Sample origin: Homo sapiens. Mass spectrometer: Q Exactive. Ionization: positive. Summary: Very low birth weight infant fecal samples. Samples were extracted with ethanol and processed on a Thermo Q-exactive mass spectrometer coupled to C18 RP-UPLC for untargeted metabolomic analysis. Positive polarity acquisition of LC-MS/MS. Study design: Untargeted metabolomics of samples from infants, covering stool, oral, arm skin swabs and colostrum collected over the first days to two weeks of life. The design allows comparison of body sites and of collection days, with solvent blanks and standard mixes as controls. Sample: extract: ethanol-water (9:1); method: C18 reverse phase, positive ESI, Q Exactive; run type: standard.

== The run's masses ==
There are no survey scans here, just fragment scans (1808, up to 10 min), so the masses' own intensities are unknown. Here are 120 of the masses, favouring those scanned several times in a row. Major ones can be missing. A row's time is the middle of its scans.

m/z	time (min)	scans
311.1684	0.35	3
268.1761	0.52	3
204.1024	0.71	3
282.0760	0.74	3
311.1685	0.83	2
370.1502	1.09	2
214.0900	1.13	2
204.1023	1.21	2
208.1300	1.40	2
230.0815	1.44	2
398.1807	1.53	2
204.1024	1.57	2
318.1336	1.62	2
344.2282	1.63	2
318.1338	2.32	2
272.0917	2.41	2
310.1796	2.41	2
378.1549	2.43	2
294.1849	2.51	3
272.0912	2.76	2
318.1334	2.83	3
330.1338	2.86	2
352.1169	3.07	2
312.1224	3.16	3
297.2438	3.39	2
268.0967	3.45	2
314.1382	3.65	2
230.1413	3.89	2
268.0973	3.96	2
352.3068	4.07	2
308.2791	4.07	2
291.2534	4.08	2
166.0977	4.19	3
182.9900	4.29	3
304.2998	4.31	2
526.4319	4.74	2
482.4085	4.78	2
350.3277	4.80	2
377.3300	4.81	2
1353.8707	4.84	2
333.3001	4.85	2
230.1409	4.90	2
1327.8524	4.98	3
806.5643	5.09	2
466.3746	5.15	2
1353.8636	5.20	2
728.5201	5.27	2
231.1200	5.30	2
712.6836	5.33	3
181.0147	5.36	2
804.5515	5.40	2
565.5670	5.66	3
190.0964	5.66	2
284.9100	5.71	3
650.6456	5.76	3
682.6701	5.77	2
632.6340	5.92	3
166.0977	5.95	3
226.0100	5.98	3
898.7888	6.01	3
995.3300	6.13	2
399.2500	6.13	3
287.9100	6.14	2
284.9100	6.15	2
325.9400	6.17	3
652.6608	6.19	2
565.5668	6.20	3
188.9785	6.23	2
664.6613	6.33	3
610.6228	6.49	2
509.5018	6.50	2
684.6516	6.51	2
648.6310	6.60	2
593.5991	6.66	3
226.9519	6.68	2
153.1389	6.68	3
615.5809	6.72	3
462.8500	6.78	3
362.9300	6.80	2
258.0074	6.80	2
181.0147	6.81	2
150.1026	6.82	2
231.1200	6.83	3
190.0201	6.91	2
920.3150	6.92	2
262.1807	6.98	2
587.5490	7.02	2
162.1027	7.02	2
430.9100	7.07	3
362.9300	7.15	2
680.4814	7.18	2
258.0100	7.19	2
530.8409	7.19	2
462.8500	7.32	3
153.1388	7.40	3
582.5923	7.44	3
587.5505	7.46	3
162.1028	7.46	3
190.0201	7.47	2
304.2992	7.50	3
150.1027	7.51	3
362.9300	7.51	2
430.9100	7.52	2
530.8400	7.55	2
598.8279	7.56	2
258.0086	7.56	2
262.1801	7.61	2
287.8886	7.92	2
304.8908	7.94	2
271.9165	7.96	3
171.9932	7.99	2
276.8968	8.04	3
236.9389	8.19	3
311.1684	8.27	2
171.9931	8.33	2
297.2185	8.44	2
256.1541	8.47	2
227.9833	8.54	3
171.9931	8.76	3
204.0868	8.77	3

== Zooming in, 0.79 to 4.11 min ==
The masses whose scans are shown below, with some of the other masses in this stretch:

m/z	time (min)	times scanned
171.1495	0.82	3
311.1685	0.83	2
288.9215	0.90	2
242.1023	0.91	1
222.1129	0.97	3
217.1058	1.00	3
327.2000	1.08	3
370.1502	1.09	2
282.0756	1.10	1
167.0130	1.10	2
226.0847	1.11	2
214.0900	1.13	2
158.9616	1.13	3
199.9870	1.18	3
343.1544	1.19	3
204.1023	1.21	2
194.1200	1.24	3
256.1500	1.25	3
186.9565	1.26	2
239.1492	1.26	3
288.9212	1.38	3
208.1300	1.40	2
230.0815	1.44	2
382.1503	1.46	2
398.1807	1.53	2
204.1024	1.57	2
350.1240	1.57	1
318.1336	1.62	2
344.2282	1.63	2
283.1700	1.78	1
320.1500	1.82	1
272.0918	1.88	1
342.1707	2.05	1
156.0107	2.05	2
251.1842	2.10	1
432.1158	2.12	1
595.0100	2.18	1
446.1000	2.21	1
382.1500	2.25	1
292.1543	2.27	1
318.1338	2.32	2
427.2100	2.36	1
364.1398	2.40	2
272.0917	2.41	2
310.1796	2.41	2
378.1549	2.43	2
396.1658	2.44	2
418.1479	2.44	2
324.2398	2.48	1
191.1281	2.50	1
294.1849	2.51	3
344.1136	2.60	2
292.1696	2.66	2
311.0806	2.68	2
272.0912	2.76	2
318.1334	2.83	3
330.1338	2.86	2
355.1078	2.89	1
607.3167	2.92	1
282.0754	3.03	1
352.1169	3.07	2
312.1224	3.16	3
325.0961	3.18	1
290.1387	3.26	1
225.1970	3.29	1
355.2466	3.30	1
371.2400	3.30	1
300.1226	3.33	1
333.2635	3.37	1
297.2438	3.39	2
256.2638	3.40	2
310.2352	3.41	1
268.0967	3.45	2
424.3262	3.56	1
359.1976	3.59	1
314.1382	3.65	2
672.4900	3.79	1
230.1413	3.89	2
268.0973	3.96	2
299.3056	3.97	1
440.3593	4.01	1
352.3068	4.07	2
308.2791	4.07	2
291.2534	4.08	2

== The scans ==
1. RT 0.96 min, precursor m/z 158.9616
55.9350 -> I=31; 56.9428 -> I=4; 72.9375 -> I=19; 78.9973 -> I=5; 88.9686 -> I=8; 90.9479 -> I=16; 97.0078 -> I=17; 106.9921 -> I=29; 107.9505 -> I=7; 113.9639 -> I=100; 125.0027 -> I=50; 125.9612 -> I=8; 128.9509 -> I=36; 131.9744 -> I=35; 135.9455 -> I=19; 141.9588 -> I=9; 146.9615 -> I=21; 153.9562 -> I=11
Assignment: Likely salt cluster ion.

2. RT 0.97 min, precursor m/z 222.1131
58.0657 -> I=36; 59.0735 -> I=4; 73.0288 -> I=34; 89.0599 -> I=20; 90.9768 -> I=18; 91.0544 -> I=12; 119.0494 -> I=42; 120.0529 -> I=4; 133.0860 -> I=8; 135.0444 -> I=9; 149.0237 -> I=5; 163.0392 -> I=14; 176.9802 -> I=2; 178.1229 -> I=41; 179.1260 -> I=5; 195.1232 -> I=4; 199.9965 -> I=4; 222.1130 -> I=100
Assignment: Best ion formula, uncertain: C12H16NO3+.
Peak assignments: 58.0657 C3H8N+ loss of C9H8O3; 73.0288 C3H5O2+ loss of C9H11NO; 91.0544 C7H7+ loss of C5H9NO3; 119.0494 C8H7O+ loss of C4H9NO2; 135.0444 C8H7O2+ loss of C4H9NO; 149.0237 C8H5O3+ loss of C4H11N; 163.0392 C9H7O3+ loss of C3H9N; 178.1229 C11H16NO+ loss of CO2; 222.1130 C12H16NO3+ (precursor)

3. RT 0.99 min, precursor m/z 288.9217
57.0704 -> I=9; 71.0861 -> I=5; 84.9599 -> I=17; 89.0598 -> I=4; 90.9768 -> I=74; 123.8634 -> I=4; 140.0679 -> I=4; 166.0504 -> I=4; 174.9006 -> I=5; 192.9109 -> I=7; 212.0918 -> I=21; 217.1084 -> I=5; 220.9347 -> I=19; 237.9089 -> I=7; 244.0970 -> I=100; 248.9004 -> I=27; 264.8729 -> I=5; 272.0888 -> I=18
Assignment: Likely inorganic or metal-containing ion. This scan alone may not settle the call.

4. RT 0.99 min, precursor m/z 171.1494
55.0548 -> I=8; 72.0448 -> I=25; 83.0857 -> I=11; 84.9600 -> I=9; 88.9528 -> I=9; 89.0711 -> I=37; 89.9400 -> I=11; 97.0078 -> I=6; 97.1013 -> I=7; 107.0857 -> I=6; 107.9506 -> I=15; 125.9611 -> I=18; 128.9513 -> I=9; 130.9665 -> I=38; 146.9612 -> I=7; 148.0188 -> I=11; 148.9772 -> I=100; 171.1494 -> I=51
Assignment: Best ion formula, uncertain: C9H19N2O+. Much of the strong signal is not assigned to this ion.

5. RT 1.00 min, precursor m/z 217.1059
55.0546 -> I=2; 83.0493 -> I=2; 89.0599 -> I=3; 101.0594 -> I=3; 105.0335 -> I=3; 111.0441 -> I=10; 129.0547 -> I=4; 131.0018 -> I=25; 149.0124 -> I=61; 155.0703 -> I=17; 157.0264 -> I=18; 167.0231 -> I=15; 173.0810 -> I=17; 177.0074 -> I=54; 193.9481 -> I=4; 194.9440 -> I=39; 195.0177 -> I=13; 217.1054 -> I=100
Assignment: Best ion formula, uncertain: C9H14N4NaO+. This scan alone may not settle the call. Much of the strong signal is not assigned to this ion.

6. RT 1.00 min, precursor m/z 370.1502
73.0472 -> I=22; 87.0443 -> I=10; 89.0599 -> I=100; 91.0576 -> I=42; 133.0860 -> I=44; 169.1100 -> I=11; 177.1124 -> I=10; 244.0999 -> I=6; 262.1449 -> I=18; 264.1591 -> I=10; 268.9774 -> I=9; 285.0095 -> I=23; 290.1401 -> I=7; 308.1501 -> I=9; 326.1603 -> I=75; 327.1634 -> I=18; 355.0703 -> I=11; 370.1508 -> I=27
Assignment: Losses from the precursor: CO2 to 326.1603. Low-mass fragments fit 89.0599 C4H9O2+, 87.0443 C4H7O2+. Possible markers: 89.0599 (polyethylene glycol unit). Candidate ion formulas, none certain: C17H24NO8+, score 0.17. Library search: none.

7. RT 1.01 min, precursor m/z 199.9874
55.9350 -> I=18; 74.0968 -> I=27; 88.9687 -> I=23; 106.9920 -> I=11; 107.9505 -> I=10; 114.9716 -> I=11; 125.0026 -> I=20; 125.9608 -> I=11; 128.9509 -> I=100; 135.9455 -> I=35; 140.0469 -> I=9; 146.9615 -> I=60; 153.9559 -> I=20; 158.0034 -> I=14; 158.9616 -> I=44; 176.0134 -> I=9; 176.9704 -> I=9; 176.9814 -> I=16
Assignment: Likely inorganic or metal-containing ion.

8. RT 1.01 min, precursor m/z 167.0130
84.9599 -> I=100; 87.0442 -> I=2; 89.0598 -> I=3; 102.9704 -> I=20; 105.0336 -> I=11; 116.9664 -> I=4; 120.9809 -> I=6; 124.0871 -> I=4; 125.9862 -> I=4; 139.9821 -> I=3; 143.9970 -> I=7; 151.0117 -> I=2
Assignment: Likely inorganic or metal-containing ion.

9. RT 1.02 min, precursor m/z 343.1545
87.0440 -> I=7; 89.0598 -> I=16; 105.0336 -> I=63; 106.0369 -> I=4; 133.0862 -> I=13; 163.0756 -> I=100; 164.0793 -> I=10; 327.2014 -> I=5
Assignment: Tentatively Di(propylene glycol) dibenzoate, CC(COCC(C)OC(=O)c1ccccc1)OC(=O)c1ccccc1 (C20H22O5, [M+H]+). Likely class: Benzene and substituted derivatives.
Possible structures for C20H22O5 [M+H]+ (probability): Di(propylene glycol) dibenzoate, CC(COCC(C)OC(=O)c1ccccc1)OC(=O)c1ccccc1 0.60; 2-(2-benzoyloxypropoxy)propyl benzoate, CC(COC(=O)c1ccccc1)OCC(C)OC(=O)c1ccccc1 0.11; 3-(3-benzoyloxypropoxy)propyl benzoate, O=C(OCCCOCCCOC(=O)c1ccccc1)c1ccccc1 0.10; 2-(1-benzoyloxypropan-2-yloxy)propyl benzoate, CC(COC(=O)c1ccccc1)OC(C)COC(=O)c1ccccc1 0.09; none of these 0.10
Peak assignments: 87.0440 C4H7O2+; 105.0336 C7H5O+; 163.0756 C10H11O2+ loss of C10H12O3

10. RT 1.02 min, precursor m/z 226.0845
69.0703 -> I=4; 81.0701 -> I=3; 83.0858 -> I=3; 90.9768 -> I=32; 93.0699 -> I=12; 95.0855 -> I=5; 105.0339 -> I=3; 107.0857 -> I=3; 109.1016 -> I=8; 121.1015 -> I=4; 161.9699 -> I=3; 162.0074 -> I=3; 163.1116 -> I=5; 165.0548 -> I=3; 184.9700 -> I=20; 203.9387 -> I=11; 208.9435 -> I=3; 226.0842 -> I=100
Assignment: Ion formula C12H13NNaO2+; adduct and structure open. Another ion of the same compound would help confirm this.

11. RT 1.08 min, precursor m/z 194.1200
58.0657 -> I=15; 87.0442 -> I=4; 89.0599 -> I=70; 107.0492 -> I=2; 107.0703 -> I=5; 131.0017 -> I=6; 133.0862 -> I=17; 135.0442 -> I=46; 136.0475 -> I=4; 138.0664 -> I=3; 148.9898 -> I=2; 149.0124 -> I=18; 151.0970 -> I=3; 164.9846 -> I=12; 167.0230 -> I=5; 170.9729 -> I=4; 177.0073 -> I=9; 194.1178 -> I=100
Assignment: Likely formula C11H15NO2 ([M+H]+, ion C11H16NO2+).
Peak assignments: 58.0657 C3H8N+ loss of C8H8O2; 87.0442 C4H7O2+ loss of C7H9N; 135.0442 C8H7O2+ loss of C3H9N; 194.1178 C11H16NO2+ (precursor)

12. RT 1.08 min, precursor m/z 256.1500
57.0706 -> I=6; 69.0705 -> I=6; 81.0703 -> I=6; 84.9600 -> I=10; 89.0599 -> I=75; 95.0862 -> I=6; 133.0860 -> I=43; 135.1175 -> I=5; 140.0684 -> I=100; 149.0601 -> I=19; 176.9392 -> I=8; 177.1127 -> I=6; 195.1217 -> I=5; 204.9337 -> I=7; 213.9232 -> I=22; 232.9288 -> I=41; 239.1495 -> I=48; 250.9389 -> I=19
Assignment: Low-mass fragments fit 135.1175 C10H15+, 95.0862 C7H11+, 89.0599 C4H9O2+, 81.0703 C6H9+, 69.0705 C5H9+, 57.0706 C4H9+. Possible markers: 89.0599 (polyethylene glycol unit). No formula scored well. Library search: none.

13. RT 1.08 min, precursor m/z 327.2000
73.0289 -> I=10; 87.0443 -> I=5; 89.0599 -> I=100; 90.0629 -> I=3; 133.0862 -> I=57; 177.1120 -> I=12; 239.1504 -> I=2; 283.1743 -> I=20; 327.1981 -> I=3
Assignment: Tentatively heptaethylene glycol, OCCOCCOCCOCCOCCOCCOCCO (C14H30O8, [M+H]+). Likely class: Organooxygen compounds.
Possible structures for C14H30O8 [M+H]+ (probability): heptaethylene glycol, OCCOCCOCCOCCOCCOCCOCCO 0.59; none of these 0.41
Peak assignments: 73.0289 C3H5O2+; 87.0443 C4H7O2+; 89.0599 C4H9O2+; 133.0862 C6H13O3+ loss of C8H18O5; 177.1120 C8H17O4+ loss of C6H14O4; 283.1743 C12H27O7+ loss of C2H4O; 327.1981 C14H31O8+ (precursor)

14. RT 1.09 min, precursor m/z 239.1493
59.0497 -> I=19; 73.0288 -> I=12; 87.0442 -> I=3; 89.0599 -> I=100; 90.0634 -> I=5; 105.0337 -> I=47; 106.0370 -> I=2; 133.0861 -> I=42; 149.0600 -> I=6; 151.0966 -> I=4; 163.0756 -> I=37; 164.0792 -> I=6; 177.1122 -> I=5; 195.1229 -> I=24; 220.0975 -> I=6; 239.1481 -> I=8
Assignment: [M+H]+ of C10H22O6; probably pentaethylene glycol, OCCOCCOCCOCCOCCO or a near isomer. Likely class: Organooxygen compounds.
Possible structures for C10H22O6 [M+H]+ (probability): pentaethylene glycol, OCCOCCOCCOCCOCCO 0.45; none of these 0.55
Peak assignments: 59.0497 C3H7O+ loss of C7H16O5; 73.0288 C3H5O2+; 89.0599 C4H9O2+ loss of C6H14O4; 105.0337 C7H5O+; 133.0861 C6H13O3+ loss of C4H10O3; 151.0966 C6H15O4+ loss of C4H8O2; 177.1122 C8H17O4+ loss of C2H6O2; 195.1229 C8H19O5+ loss of C2H4O; 239.1481 C10H23O6+ (precursor)

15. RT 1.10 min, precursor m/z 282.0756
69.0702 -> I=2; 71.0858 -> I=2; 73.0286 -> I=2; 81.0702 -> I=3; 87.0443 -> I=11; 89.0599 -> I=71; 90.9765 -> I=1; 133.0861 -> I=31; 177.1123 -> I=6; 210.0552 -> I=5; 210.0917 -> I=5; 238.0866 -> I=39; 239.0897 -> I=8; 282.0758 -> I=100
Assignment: Best ion formula, uncertain: C16H12NO4+.

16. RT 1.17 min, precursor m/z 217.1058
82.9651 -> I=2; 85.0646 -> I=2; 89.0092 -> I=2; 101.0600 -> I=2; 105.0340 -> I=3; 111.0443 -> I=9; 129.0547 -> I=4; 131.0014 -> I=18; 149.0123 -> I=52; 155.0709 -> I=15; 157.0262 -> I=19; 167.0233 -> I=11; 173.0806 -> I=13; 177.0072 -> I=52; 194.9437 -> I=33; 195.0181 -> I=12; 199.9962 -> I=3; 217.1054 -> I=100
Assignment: Best ion formula, uncertain: C9H14N4NaO+. This scan alone may not settle the call. Much of the strong signal is not assigned to this ion.

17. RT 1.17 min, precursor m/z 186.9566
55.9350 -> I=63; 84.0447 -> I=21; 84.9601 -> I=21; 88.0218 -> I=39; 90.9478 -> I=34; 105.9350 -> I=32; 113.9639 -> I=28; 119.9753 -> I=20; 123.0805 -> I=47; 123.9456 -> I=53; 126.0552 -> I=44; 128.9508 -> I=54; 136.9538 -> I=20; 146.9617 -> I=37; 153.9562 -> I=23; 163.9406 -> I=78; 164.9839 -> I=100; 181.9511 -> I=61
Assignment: Likely inorganic or metal-containing ion.

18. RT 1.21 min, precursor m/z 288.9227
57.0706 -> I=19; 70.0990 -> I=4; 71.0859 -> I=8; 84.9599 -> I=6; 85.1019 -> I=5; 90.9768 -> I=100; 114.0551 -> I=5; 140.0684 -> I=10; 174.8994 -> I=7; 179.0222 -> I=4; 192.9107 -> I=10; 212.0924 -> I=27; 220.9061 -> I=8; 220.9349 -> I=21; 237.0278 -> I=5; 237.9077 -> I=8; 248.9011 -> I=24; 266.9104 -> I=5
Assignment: Likely inorganic or metal-containing ion. This scan alone may not settle the call.

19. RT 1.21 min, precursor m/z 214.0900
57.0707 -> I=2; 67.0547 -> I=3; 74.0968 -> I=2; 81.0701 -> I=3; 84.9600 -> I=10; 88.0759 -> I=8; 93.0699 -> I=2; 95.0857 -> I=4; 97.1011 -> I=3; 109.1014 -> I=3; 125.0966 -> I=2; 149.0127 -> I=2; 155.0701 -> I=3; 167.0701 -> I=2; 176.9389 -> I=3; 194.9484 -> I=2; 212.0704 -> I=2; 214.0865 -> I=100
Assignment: Low-mass fragments fit 125.0966 C8H13O+, 109.1014 C8H13+, 97.1011 C7H13+, 95.0857 C7H11+, 93.0699 C7H9+, 88.0759 C4H10NO+, 81.0701 C6H9+, 74.0968 C4H12N+, 67.0547 C5H7+, 57.0707 C4H9+. No formula scored well. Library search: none.

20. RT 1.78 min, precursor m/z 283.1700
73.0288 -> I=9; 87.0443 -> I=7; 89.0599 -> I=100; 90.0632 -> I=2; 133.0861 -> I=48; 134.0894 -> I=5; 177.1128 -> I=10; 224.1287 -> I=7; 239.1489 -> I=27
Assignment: Low-mass fragments fit 89.0599 C4H9O2+, 87.0443 C4H7O2+, 73.0288 C3H5O2+. Possible markers: 89.0599 (polyethylene glycol unit). No formula scored well. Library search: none.

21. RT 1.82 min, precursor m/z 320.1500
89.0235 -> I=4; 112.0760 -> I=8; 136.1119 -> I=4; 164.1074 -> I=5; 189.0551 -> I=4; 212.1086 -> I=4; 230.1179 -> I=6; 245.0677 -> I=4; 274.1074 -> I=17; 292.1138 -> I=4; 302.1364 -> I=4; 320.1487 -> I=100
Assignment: Best ion formula, uncertain: C17H22NO5+.
Peak assignments: 89.0235 C3H5O3+; 112.0760 C6H10NO+; 136.1119 C9H14N+ loss of C8H8O5; 164.1074 C10H14NO+ loss of C7H8O4; 189.0551 C11H9O3+ loss of C6H13NO2; 212.1086 C14H14NO+ loss of C3H8O4; 230.1179 C14H16NO2+ loss of C3H6O3; 245.0677 C13H11NO4+•; 274.1074 C15H16NO4+ loss of C2H6O; 320.1487 C17H22NO5+ (precursor)

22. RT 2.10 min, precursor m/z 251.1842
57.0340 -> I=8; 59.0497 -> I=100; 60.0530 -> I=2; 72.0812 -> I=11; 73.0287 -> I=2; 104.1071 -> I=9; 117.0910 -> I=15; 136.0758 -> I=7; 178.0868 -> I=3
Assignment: Likely formula C12H26O5 ([M+H]+, ion C12H27O5+). Likely class: Organooxygen compounds.
Possible structures for C12H26O5 [M+H]+ (probability): Tetrapropylene glycol, CC(O)COC(C)COC(C)COC(C)CO 0.48; CC(O)COCC(C)OC(C)COCC(C)O 0.06; 3-[3-[3-(3-hydroxypropoxy)propoxy]propoxy]propan-1-ol, OCCCOCCCOCCCOCCCO 0.05; CC(O)COC(C)COCC(C)OCC(C)O 0.03; none of these 0.38
Peak assignments: 57.0340 C3H5O+; 59.0497 C3H7O+ loss of C9H20O4; 117.0910 C6H13O2+ loss of C6H14O3

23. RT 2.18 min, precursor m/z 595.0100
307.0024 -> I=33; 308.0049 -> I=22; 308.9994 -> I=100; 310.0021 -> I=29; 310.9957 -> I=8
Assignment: Candidate ion formulas, none certain: C21H17NaO17P+, score 0.10. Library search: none.

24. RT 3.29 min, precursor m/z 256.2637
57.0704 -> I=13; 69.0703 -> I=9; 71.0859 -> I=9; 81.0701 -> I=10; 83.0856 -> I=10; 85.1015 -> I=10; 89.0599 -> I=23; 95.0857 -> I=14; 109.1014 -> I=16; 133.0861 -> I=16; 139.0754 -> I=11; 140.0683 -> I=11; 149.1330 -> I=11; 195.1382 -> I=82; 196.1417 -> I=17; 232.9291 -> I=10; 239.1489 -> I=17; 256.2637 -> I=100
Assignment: Ion formula C16H34NO+; adduct and structure open. Much of the strong signal is not assigned to this ion.

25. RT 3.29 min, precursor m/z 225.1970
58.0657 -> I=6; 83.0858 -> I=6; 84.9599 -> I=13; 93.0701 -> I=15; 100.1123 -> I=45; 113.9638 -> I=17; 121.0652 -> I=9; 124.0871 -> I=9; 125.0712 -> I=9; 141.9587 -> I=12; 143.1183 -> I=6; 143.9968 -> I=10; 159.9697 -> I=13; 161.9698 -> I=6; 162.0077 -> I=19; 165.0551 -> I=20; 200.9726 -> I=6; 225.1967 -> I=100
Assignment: Best ion formula, uncertain: C13H25N2O+. This scan alone may not settle the call.

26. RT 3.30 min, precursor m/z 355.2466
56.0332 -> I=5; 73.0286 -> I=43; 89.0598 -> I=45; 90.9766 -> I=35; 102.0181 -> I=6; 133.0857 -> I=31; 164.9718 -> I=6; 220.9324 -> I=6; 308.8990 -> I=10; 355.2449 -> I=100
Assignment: [M+Na]+ of C18H36O5; a weak lead is 9,10,11-trihydroxyoctadecanoic acid, CCCCCCCC(O)C(O)C(O)CCCCCCCC(=O)O or something close to it. Likely class: Fatty Acyls. Another ion of the same compound would help confirm this.
Peak assignments: 73.0286 C3H5O2+; 355.2449 C18H36NaO5+ (precursor)

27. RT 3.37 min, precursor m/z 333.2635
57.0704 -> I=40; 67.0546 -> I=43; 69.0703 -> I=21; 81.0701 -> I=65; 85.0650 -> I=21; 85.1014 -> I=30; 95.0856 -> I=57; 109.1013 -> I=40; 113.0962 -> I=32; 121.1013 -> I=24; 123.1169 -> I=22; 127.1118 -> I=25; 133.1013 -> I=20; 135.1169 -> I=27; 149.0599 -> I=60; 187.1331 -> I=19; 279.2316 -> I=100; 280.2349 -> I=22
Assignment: Elutes with scan 26, and the two masses fit one molecule, C18H36O5, as [M+Na]+ there and [M+H]+ here. [M+H]+ of C18H36O5; a weak lead is 9,10,11-trihydroxyoctadecanoic acid, CCCCCCCC(O)C(O)C(O)CCCCCCCC(=O)O or something close to it. Likely class: Fatty Acyls.
Possible structures for C18H36O5 [M+H]+ (probability): 9,10,11-trihydroxyoctadecanoic acid, CCCCCCCC(O)C(O)C(O)CCCCCCCC(=O)O 0.12; Isophloionolic acid, O=C(O)CCCCCCCC(O)C(O)CCCCCCCCO 0.05; 9,10,12-trihydroxyoctadecanoic acid, CCCCCCC(O)CC(O)C(O)CCCCCCCC(=O)O 0.03; none of these 0.80
Peak assignments: 57.0704 C4H9+; 67.0546 C5H7+; 69.0703 C5H9+; 81.0701 C6H9+; 85.0650 C5H9O+; 85.1014 C6H13+; 95.0856 C7H11+; 109.1013 C8H13+; 113.0962 C7H13O+; 121.1013 C9H13+; 123.1169 C9H15+; 127.1118 C8H15O+; 133.1013 C10H13+; 135.1169 C10H15+; 187.1331 C10H19O3+ loss of C8H18O2; 279.2316 C18H31O2+ loss of 3 H2O

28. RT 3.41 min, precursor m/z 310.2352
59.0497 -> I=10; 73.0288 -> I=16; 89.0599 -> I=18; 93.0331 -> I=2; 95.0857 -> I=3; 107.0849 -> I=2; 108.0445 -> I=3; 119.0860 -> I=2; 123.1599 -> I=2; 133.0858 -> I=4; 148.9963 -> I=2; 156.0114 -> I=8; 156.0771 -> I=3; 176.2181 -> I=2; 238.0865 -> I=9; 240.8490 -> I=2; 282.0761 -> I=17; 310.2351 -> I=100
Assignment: Ion formula C16H33NNaO3+; adduct and structure open. Another ion of the same compound would help confirm this.
Peak assignments: 59.0497 C3H7O+; 73.0288 C3H5O2+; 93.0331 C6H5O+; 95.0857 C7H11+; 107.0849 C8H11+; 119.0860 C9H11+; 310.2351 C16H33NNaO3+ (precursor)

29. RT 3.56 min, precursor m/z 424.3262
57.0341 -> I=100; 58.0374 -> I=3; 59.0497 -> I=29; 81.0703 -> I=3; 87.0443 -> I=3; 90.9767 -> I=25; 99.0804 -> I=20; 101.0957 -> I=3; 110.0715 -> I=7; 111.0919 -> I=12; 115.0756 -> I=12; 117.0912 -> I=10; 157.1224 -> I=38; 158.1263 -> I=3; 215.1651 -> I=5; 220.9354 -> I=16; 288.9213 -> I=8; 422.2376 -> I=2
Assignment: Likely formula C21H42O7 ([M+NH4]+, ion C21H46NO7+). Likely class: Organooxygen compounds.
Possible structures for C21H42O7 [M+NH4]+ (probability): C=CCOCC(C)OCC(C)OCC(C)OCC(C)OCC(C)OCC(C)O 0.48; C=CCOC(C)COC(C)COC(C)COC(C)COC(C)COC(C)CO (in silico) 0.04; none of these 0.48
Peak assignments: 57.0341 C3H5O+; 59.0497 C3H7O+; 99.0804 C6H11O+; 115.0756 C6H11O2+; 117.0912 C6H13O2+; 157.1224 C9H17O2+; 215.1651 C12H23O3+

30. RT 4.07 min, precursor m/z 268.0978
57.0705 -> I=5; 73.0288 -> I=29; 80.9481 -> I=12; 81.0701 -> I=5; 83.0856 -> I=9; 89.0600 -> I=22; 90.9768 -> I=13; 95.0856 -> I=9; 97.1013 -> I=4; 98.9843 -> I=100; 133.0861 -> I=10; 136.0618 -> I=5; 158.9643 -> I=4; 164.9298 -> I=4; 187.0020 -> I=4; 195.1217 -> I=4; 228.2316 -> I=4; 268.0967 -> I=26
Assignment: Best ion formula, uncertain: C16H14NO3+. This scan alone may not settle the call. Much of the strong signal is not assigned to this ion.

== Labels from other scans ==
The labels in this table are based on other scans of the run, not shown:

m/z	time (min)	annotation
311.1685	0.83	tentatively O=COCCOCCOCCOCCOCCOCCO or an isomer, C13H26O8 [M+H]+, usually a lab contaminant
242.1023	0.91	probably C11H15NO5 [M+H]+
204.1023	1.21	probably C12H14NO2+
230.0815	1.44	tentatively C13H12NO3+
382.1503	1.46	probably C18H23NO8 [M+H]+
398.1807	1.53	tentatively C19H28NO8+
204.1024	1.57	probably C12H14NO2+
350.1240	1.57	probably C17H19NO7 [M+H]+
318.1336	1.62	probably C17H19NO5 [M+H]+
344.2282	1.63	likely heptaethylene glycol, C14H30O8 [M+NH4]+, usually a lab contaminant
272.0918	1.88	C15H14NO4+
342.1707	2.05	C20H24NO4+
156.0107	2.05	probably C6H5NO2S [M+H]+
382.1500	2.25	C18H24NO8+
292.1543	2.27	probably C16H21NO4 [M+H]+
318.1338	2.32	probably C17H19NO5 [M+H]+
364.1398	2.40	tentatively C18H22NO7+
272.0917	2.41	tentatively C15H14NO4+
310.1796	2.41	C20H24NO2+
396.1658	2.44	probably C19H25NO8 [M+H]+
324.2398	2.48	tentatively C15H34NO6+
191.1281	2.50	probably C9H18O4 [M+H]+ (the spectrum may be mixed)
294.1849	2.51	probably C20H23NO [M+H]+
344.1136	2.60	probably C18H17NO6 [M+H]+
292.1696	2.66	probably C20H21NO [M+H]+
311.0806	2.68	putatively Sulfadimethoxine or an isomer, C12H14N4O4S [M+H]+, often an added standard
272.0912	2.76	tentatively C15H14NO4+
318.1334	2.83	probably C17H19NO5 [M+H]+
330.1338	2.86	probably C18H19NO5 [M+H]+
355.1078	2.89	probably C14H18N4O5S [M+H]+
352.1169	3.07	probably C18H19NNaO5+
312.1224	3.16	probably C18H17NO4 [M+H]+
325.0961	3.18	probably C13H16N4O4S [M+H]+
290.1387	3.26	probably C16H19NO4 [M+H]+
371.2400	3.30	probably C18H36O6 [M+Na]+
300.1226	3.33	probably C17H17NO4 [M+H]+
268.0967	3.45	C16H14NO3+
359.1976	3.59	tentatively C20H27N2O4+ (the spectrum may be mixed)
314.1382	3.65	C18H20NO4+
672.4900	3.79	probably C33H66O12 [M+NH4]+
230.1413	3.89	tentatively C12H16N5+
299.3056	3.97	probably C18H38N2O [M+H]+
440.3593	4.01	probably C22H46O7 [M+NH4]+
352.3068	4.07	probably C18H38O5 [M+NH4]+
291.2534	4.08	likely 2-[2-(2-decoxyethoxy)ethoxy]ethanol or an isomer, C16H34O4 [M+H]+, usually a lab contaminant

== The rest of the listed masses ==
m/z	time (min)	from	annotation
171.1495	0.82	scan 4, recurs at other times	tentatively C9H19N2O+ (the spectrum may be mixed) (perhaps background, or a peak's tail)
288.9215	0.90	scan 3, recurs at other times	probably an inorganic or metal-containing ion (perhaps background, or a peak's tail)
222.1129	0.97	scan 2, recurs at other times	tentatively C12H16NO3+ (perhaps background, or a peak's tail)
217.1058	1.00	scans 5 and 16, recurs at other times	tentatively C9H14N4NaO+ (the spectrum may be mixed) (perhaps background, or a peak's tail)
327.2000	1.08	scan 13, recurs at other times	tentatively heptaethylene glycol, C14H30O8 [M+H]+, usually a lab contaminant (perhaps background, or a peak's tail)
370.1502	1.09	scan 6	unknown
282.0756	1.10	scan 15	tentatively C16H12NO4+
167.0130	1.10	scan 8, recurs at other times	probably an inorganic or metal-containing ion (perhaps background, or a peak's tail)
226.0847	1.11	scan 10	probably C12H13NNaO2+
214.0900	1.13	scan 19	unknown
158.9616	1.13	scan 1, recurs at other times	probably a salt cluster ion (perhaps background, or a peak's tail)
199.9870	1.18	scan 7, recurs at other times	probably an inorganic or metal-containing ion (perhaps background, or a peak's tail)
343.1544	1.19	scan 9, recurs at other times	tentatively Di(propylene glycol) dibenzoate, C20H22O5 [M+H]+, usually a lab contaminant (perhaps background, or a peak's tail)
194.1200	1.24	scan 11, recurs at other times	probably C11H15NO2 [M+H]+ (perhaps background, or a peak's tail)
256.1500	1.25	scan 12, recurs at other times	unknown (perhaps background, or a peak's tail)
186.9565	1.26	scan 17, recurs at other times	probably an inorganic or metal-containing ion (perhaps background, or a peak's tail)
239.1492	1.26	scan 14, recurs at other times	likely pentaethylene glycol or an isomer, C10H22O6 [M+H]+, usually a lab contaminant (perhaps background, or a peak's tail)
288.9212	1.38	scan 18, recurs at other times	probably an inorganic or metal-containing ion (perhaps background, or a peak's tail)
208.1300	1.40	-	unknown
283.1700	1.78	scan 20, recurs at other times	unknown (perhaps background, or a peak's tail)
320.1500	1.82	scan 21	tentatively C17H22NO5+
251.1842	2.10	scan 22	probably C12H26O5 [M+H]+
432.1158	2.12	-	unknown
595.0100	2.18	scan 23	unknown
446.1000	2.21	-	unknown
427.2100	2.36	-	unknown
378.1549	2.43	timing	probably [M+H-H2O]+ of the molecule that gives 396.1658 (C19H25NO8)
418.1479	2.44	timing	probably [M+Na]+ of the molecule that gives 396.1658 (C19H25NO8)
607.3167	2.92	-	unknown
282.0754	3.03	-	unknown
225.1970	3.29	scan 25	tentatively C13H25N2O+
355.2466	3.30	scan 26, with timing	probably [M+Na]+ of the molecule that gives 333.2635 (tentatively 9,10,11-trihydroxyoctadecanoic acid or an isomer)
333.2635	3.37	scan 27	tentatively 9,10,11-trihydroxyoctadecanoic acid or an isomer, C18H36O5 [M+H]+
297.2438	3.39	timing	probably [M+H-2H2O]+ of the molecule that gives 333.2635 (tentatively 9,10,11-trihydroxyoctadecanoic acid or an isomer)
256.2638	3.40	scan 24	probably C16H34NO+ (the spectrum may be mixed)
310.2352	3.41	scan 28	probably C16H33NNaO3+
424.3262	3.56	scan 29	probably C21H42O7 [M+NH4]+
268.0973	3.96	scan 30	tentatively C16H14NO3+ (the spectrum may be mixed)
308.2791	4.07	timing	probably [M+NH4]+ of the molecule that gives 291.2534 (likely 2-[2-(2-decoxyethoxy)ethoxy]ethanol or an isomer), usually a lab contaminant

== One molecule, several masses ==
- At 2.44 min, 3 masses probably come from one molecule, C19H25NO8: 396.1658 [M+H]+, 418.1479 [M+Na]+ and 378.1549 [M+H-H2O]+.
- At 3.37 min, 3 masses probably come from one molecule, tentatively 9,10,11-trihydroxyoctadecanoic acid or an isomer (C18H36O5): 333.2635 [M+H]+, 355.2466 [M+Na]+ and 297.2438 [M+H-2H2O]+.
- At 4.08 min, 2 masses probably come from one molecule, likely 2-[2-(2-decoxyethoxy)ethoxy]ethanol or an isomer (C16H34O4), usually a lab contaminant: 291.2534 [M+H]+ and 308.2791 [M+NH4]+.